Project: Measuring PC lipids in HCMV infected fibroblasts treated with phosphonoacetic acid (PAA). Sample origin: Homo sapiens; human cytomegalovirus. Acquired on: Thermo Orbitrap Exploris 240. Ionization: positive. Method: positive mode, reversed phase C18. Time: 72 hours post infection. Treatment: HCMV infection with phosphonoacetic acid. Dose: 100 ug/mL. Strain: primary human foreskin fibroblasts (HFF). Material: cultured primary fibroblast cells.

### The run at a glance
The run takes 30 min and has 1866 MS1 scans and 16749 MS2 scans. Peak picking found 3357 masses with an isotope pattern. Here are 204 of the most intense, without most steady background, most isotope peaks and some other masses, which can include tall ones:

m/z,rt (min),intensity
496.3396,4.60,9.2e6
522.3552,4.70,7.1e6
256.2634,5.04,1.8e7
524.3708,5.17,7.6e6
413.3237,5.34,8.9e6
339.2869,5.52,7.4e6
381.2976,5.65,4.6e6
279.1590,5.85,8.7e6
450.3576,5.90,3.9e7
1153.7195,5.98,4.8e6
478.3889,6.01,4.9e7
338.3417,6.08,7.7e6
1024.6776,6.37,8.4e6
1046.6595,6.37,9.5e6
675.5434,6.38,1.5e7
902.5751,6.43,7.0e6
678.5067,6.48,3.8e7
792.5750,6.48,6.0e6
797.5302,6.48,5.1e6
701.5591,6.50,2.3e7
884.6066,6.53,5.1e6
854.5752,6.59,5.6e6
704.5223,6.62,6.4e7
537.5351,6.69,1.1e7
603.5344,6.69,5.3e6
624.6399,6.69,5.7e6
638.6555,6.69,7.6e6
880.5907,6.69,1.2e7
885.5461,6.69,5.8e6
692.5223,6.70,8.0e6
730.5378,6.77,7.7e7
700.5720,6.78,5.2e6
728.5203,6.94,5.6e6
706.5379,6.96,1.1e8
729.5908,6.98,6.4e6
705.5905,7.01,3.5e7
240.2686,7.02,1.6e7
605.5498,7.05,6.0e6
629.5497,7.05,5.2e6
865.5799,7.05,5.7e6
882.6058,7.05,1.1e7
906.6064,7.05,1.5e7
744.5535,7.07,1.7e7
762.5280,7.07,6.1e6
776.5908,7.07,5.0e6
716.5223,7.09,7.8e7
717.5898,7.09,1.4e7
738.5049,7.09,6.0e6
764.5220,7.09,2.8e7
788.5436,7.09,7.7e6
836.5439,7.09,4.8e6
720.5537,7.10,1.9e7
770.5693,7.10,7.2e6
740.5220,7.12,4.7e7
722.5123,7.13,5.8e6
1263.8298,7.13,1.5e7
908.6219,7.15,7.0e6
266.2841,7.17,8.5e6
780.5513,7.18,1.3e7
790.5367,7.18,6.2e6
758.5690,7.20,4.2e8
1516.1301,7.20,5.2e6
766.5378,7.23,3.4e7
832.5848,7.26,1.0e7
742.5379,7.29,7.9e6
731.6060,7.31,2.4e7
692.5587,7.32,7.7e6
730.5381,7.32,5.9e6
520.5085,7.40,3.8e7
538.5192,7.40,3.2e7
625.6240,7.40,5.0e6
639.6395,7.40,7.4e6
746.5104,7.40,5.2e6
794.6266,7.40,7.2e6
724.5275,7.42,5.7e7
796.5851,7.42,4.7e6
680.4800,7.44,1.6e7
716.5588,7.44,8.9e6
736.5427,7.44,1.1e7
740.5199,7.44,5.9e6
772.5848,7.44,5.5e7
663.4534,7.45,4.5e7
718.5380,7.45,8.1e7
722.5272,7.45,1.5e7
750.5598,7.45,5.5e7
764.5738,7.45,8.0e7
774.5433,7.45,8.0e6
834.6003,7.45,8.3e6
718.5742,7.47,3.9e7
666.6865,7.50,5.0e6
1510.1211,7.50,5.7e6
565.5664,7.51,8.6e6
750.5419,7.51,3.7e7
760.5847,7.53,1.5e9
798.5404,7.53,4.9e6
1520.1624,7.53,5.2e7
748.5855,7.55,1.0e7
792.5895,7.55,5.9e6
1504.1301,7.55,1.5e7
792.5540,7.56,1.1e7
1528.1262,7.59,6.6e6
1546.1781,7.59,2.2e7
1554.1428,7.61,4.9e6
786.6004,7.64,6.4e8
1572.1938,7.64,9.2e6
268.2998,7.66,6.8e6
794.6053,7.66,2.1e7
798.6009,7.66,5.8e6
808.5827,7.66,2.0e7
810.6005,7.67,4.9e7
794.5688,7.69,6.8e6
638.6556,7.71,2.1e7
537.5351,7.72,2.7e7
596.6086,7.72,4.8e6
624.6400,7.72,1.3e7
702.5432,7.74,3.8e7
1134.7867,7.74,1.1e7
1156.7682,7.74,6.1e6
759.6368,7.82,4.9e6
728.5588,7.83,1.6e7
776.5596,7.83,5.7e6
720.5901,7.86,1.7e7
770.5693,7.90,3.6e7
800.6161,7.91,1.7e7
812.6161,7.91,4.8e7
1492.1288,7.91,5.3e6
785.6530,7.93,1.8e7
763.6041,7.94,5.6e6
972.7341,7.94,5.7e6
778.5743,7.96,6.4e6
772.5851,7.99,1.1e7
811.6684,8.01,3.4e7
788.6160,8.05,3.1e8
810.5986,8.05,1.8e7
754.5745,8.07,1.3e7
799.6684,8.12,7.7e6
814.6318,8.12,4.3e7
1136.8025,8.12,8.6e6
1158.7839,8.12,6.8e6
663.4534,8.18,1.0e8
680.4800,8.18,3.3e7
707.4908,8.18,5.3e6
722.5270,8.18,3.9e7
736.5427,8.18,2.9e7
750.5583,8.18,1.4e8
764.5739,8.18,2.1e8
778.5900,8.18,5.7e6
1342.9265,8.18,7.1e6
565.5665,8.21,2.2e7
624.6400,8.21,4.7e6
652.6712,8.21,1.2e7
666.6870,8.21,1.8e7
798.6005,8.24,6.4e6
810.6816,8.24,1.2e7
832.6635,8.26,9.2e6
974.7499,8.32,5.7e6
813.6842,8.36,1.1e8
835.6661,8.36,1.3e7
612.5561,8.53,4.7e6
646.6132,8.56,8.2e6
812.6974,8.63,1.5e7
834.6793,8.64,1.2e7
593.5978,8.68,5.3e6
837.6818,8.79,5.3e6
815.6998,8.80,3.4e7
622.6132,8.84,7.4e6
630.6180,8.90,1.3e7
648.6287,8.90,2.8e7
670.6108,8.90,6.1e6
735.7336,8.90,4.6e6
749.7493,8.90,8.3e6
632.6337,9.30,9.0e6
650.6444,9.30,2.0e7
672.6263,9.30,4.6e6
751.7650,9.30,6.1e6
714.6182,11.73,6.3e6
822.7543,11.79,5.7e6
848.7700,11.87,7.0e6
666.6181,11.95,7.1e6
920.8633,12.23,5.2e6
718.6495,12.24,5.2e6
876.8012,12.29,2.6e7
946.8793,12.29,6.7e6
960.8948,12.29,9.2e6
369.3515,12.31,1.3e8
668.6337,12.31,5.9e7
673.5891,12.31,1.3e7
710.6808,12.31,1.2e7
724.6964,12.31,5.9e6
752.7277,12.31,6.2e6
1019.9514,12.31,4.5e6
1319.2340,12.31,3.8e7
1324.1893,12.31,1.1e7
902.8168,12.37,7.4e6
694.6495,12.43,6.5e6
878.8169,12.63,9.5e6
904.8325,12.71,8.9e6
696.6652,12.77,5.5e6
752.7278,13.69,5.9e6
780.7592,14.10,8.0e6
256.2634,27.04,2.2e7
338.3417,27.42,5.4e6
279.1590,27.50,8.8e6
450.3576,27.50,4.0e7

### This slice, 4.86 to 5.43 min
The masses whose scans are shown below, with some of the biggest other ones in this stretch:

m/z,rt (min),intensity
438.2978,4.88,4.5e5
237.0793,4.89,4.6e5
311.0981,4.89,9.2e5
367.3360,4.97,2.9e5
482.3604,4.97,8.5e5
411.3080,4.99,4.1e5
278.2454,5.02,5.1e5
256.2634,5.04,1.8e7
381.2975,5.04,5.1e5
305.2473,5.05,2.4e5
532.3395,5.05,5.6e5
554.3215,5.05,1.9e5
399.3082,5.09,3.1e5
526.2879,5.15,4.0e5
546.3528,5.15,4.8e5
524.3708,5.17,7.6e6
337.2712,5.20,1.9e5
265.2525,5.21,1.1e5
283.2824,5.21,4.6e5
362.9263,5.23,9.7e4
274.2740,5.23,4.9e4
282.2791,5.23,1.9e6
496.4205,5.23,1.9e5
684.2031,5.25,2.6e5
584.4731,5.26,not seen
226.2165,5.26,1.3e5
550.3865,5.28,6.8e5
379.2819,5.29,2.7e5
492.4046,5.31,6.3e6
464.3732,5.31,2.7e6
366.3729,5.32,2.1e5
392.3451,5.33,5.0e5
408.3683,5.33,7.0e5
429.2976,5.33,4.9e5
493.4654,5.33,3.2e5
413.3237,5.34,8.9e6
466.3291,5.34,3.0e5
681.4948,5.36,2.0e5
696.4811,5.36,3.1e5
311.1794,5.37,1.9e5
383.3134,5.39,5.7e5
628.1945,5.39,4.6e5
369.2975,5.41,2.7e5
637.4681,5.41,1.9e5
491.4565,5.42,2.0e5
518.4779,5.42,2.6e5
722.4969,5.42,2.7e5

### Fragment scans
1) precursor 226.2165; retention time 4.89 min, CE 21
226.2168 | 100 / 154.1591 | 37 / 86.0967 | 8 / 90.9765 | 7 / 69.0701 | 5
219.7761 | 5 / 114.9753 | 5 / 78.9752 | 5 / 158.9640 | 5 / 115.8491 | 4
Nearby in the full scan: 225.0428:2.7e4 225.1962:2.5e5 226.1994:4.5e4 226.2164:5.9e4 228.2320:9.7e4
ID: Ion formula probably C14H28NO+. (p = 0.51)

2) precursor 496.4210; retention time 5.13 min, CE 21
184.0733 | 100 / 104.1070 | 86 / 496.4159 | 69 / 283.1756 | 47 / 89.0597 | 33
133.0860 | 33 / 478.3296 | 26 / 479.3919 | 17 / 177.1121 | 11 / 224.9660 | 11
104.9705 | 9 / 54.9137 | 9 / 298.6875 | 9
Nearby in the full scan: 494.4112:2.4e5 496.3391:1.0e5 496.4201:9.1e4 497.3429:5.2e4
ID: No formula scored well. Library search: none. The spectrum may be mixed.

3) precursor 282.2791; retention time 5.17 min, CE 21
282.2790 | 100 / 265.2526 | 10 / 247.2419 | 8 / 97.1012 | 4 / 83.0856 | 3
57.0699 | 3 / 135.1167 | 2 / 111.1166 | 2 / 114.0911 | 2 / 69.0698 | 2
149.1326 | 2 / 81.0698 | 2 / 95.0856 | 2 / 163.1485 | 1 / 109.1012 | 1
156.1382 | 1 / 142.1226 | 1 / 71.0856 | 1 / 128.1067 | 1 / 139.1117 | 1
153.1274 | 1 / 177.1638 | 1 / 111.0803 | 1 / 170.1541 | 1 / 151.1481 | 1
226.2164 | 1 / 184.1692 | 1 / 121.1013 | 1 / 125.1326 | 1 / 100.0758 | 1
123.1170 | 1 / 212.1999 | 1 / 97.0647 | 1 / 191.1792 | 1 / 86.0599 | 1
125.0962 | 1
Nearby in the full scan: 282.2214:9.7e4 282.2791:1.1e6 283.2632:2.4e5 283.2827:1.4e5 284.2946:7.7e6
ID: Precursor loses NH3 to 265.2526, H2O + NH3 to 247.2419. Assigned ions: 265.2526 C18H33O+, 247.2419 C18H31+, 97.1012 C7H13+, 83.0856 C6H11+. Tentatively the lipid FA 18:1 amide (C18H35NO, [M+H]+). (p = 0.51)

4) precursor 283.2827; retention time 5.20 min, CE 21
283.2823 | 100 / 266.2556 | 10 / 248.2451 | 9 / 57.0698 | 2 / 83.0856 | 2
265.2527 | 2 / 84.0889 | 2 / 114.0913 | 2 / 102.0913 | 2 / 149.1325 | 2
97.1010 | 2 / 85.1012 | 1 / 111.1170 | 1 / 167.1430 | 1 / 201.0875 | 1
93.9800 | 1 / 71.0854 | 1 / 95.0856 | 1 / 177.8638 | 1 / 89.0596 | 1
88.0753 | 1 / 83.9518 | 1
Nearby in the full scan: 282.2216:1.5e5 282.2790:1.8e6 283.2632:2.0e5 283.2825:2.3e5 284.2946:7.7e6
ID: Precursor loses NH3 to 266.2556, H2O + NH3 to 248.2451. The ion is C18H36NO+. What was isolated is the M+1 isotope of that ion. The spectrum may be mixed.

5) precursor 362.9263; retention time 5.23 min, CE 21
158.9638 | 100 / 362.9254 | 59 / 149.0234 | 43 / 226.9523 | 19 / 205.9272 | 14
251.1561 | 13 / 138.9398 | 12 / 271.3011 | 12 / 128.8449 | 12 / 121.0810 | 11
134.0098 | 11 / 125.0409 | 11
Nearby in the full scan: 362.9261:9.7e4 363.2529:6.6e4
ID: Likely salt cluster ion. (p = 0.95)

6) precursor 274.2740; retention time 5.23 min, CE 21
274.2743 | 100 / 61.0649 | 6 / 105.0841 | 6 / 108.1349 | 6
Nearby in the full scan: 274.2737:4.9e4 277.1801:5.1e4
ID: The ion is C16H36NO2+.

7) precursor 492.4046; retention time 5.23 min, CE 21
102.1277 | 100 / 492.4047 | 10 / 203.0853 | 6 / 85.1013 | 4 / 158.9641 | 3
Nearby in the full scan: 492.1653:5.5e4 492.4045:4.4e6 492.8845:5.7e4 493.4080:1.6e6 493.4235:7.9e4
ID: [M+H]+ of C30H53NO4; a weak lead is CCCCCCNC(=O)CCC(C)C1CCC2C3C(O)CC4CC(O)CCC4(C)C3CC(O)C12C or something close to it. (p = 0.62).
Possible structures for C30H53NO4 [M+H]+ (probability):
  CCCCCCNC(=O)CCC(C)C1CCC2C3C(O)CC4CC(O)CCC4(C)C3CC(O)C12C (24%)
  CCCCCCNC(=O)CCC(C)C1CCC2C3C(O)C(O)C4CC(O)CCC4(C)C3CCC12C (in silico) (4%)
  not listed (72%)

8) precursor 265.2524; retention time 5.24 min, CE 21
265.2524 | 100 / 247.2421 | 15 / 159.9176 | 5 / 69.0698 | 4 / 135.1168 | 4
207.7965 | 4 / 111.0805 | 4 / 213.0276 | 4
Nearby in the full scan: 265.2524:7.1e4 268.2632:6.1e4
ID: Appears at about the same time as scan 3, and the two masses fit one molecule, C18H35NO, as [M+H]+ there and [M+H-NH3]+ here. That would make the ion C18H33O+.

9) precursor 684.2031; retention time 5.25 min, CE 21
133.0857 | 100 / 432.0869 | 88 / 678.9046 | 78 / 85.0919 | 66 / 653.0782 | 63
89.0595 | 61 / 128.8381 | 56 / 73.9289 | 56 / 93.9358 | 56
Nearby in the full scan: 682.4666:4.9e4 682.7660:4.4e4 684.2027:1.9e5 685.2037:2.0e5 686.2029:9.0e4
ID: Likely siloxane background ion. A better scan would help confirm this. (p = 0.93)

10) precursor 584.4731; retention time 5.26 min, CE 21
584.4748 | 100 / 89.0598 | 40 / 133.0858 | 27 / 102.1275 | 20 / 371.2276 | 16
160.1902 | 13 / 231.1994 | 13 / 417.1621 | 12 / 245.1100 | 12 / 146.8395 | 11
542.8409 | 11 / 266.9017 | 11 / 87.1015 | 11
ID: Ion formula probably C30H66NO9+. (p = 0.77)

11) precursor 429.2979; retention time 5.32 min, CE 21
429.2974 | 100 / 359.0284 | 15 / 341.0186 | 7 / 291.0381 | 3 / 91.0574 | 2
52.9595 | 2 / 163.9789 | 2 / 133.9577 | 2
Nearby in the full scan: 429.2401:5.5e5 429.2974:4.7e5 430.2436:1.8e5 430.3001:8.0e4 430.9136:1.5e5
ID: Likely siloxane background ion. A better scan would help confirm this. (p = 0.93) The spectrum may be mixed.

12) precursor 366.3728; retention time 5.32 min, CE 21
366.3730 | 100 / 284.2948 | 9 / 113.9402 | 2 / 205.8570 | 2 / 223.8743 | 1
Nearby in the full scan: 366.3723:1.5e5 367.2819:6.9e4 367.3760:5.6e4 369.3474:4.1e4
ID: Ion formula probably C24H48NO+. (p = 0.87)

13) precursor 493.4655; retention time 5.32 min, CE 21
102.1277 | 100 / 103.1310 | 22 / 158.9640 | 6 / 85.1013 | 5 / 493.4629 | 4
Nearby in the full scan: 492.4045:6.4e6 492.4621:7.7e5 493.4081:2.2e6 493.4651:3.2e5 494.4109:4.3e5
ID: No formula scored well. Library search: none. The spectrum may be mixed.

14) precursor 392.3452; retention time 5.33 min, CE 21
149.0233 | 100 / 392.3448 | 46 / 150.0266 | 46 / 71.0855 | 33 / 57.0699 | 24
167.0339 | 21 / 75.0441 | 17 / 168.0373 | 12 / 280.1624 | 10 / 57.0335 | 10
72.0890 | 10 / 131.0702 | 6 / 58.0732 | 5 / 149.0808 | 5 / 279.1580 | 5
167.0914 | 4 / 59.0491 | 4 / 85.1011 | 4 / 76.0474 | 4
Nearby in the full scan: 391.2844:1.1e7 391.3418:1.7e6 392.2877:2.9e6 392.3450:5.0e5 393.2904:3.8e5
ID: Ion formula probably C22H47O5+. What was isolated is the M+1 isotope of that ion. The spectrum may be mixed.

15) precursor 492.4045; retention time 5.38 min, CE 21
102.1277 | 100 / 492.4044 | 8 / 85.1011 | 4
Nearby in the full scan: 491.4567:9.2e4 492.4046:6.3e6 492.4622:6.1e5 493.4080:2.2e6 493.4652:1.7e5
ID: Tentatively CCCCCCNC(=O)CCC(C)C1CCC2C3C(O)CC4CC(O)CCC4(C)C3CC(O)C12C (C30H53NO4, [M+H]+). (p = 0.51).
Possible structures for C30H53NO4 [M+H]+ (probability):
  CCCCCCNC(=O)CCC(C)C1CCC2C3C(O)CC4CC(O)CCC4(C)C3CC(O)C12C (51%)
  CCCCCCNC(=O)CCC(C)C1CCC2C3C(O)C(O)C4CC(O)CCC4(C)C3CCC12C (in silico) (4%)
  not listed (45%)

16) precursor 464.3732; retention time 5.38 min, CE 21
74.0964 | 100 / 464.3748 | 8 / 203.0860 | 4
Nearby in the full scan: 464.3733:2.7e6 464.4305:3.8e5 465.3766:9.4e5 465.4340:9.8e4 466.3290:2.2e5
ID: Ion formula probably C28H50NO4+. (p = 0.78)

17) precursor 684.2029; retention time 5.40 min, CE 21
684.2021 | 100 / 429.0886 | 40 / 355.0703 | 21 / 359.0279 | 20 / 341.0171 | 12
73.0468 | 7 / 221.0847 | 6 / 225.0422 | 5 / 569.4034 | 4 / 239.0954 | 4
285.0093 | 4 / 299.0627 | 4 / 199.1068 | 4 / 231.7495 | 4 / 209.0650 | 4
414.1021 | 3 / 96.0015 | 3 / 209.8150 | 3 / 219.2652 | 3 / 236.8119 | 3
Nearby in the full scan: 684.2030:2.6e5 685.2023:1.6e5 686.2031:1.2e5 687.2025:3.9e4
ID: Likely siloxane background ion. (p = 0.95)

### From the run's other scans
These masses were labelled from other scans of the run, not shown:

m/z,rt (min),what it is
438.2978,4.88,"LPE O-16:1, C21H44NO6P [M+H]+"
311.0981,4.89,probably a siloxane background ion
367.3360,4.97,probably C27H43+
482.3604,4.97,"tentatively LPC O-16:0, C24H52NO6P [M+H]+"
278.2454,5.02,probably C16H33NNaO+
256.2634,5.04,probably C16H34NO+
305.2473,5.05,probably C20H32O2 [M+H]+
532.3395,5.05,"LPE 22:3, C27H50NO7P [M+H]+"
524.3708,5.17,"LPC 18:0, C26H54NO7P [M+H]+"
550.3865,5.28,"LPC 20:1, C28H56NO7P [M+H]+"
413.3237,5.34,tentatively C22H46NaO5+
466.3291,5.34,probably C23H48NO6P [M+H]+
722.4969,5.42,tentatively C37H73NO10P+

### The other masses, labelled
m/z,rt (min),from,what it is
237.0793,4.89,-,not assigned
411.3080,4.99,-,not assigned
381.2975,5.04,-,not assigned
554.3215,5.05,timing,probably [M+Na]+ of the molecule that gives 532.3395 (LPE 22:3)
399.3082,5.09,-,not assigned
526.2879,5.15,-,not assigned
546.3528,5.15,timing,probably [M+Na]+ of the molecule that gives 524.3708 (LPC 18:0)
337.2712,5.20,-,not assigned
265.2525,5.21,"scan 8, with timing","probably [M+H-NH3]+ of the molecule that gives 282.2791 (tentatively FA 18:1 amide), usually a lab contaminant"
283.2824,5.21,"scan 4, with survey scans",probably an isotope peak of 282.2791
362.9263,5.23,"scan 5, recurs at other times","probably a salt cluster ion (perhaps background, or a peak's tail)"
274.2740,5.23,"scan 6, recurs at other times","probably C16H36NO2+ (perhaps background, or a peak's tail)"
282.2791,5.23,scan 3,"tentatively FA 18:1 amide, C18H35NO [M+H]+, usually a lab contaminant"
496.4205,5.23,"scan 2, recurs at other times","not assigned (perhaps background, or a peak's tail)"
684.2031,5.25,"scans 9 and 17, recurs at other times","probably a siloxane background ion (perhaps background, or a peak's tail)"
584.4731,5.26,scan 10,"tentatively C30H66NO9+ (not in the survey scan, so doubtful)"
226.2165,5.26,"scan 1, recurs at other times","tentatively C14H28NO+ (perhaps background, or a peak's tail)"
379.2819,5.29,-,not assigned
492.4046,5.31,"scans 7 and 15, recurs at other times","tentatively CCCCCCNC(=O)CCC(C)C1CCC2C3C(O)CC4CC(O)CCC4(C)C3CC(O)C12C or an isomer, C30H53NO4 [M+H]+ (perhaps background, or a peak's tail)"
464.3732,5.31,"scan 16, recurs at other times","tentatively C28H50NO4+ (perhaps background, or a peak's tail)"
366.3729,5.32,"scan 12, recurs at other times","tentatively C24H48NO+ (perhaps background, or a peak's tail)"
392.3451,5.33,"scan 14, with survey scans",probably an isotope peak of 391.3418
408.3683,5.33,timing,probably [M+NH4]+ of the molecule that gives 413.3237 (tentatively C22H46O5)
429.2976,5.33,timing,probably [M+K]+ of the molecule that gives 413.3237 (tentatively C22H46O5)
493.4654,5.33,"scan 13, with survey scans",probably an isotope peak of 492.4620
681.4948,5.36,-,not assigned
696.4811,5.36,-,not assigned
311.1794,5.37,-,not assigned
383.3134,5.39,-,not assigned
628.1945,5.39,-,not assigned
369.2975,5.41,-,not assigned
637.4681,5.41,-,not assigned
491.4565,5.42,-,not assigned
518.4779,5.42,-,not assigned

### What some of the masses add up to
- At 5.05 min, 2 masses probably come from one molecule, LPE 22:3 (C27H50NO7P): 532.3395 [M+H]+ and 554.3215 [M+Na]+.
- At 5.17 min, 2 masses probably come from one molecule, LPC 18:0 (C26H54NO7P): 524.3708 [M+H]+ and 546.3528 [M+Na]+.
- At 5.23 min, 2 masses probably come from one molecule, tentatively FA 18:1 amide (C18H35NO), usually a lab contaminant: 282.2791 [M+H]+ and 265.2525 [M+H-NH3]+.
- At 5.34 min, 3 masses probably come from one molecule, C22H46O5: 413.3237 [M+Na]+, 408.3683 [M+NH4]+ and 429.2976 [M+K]+.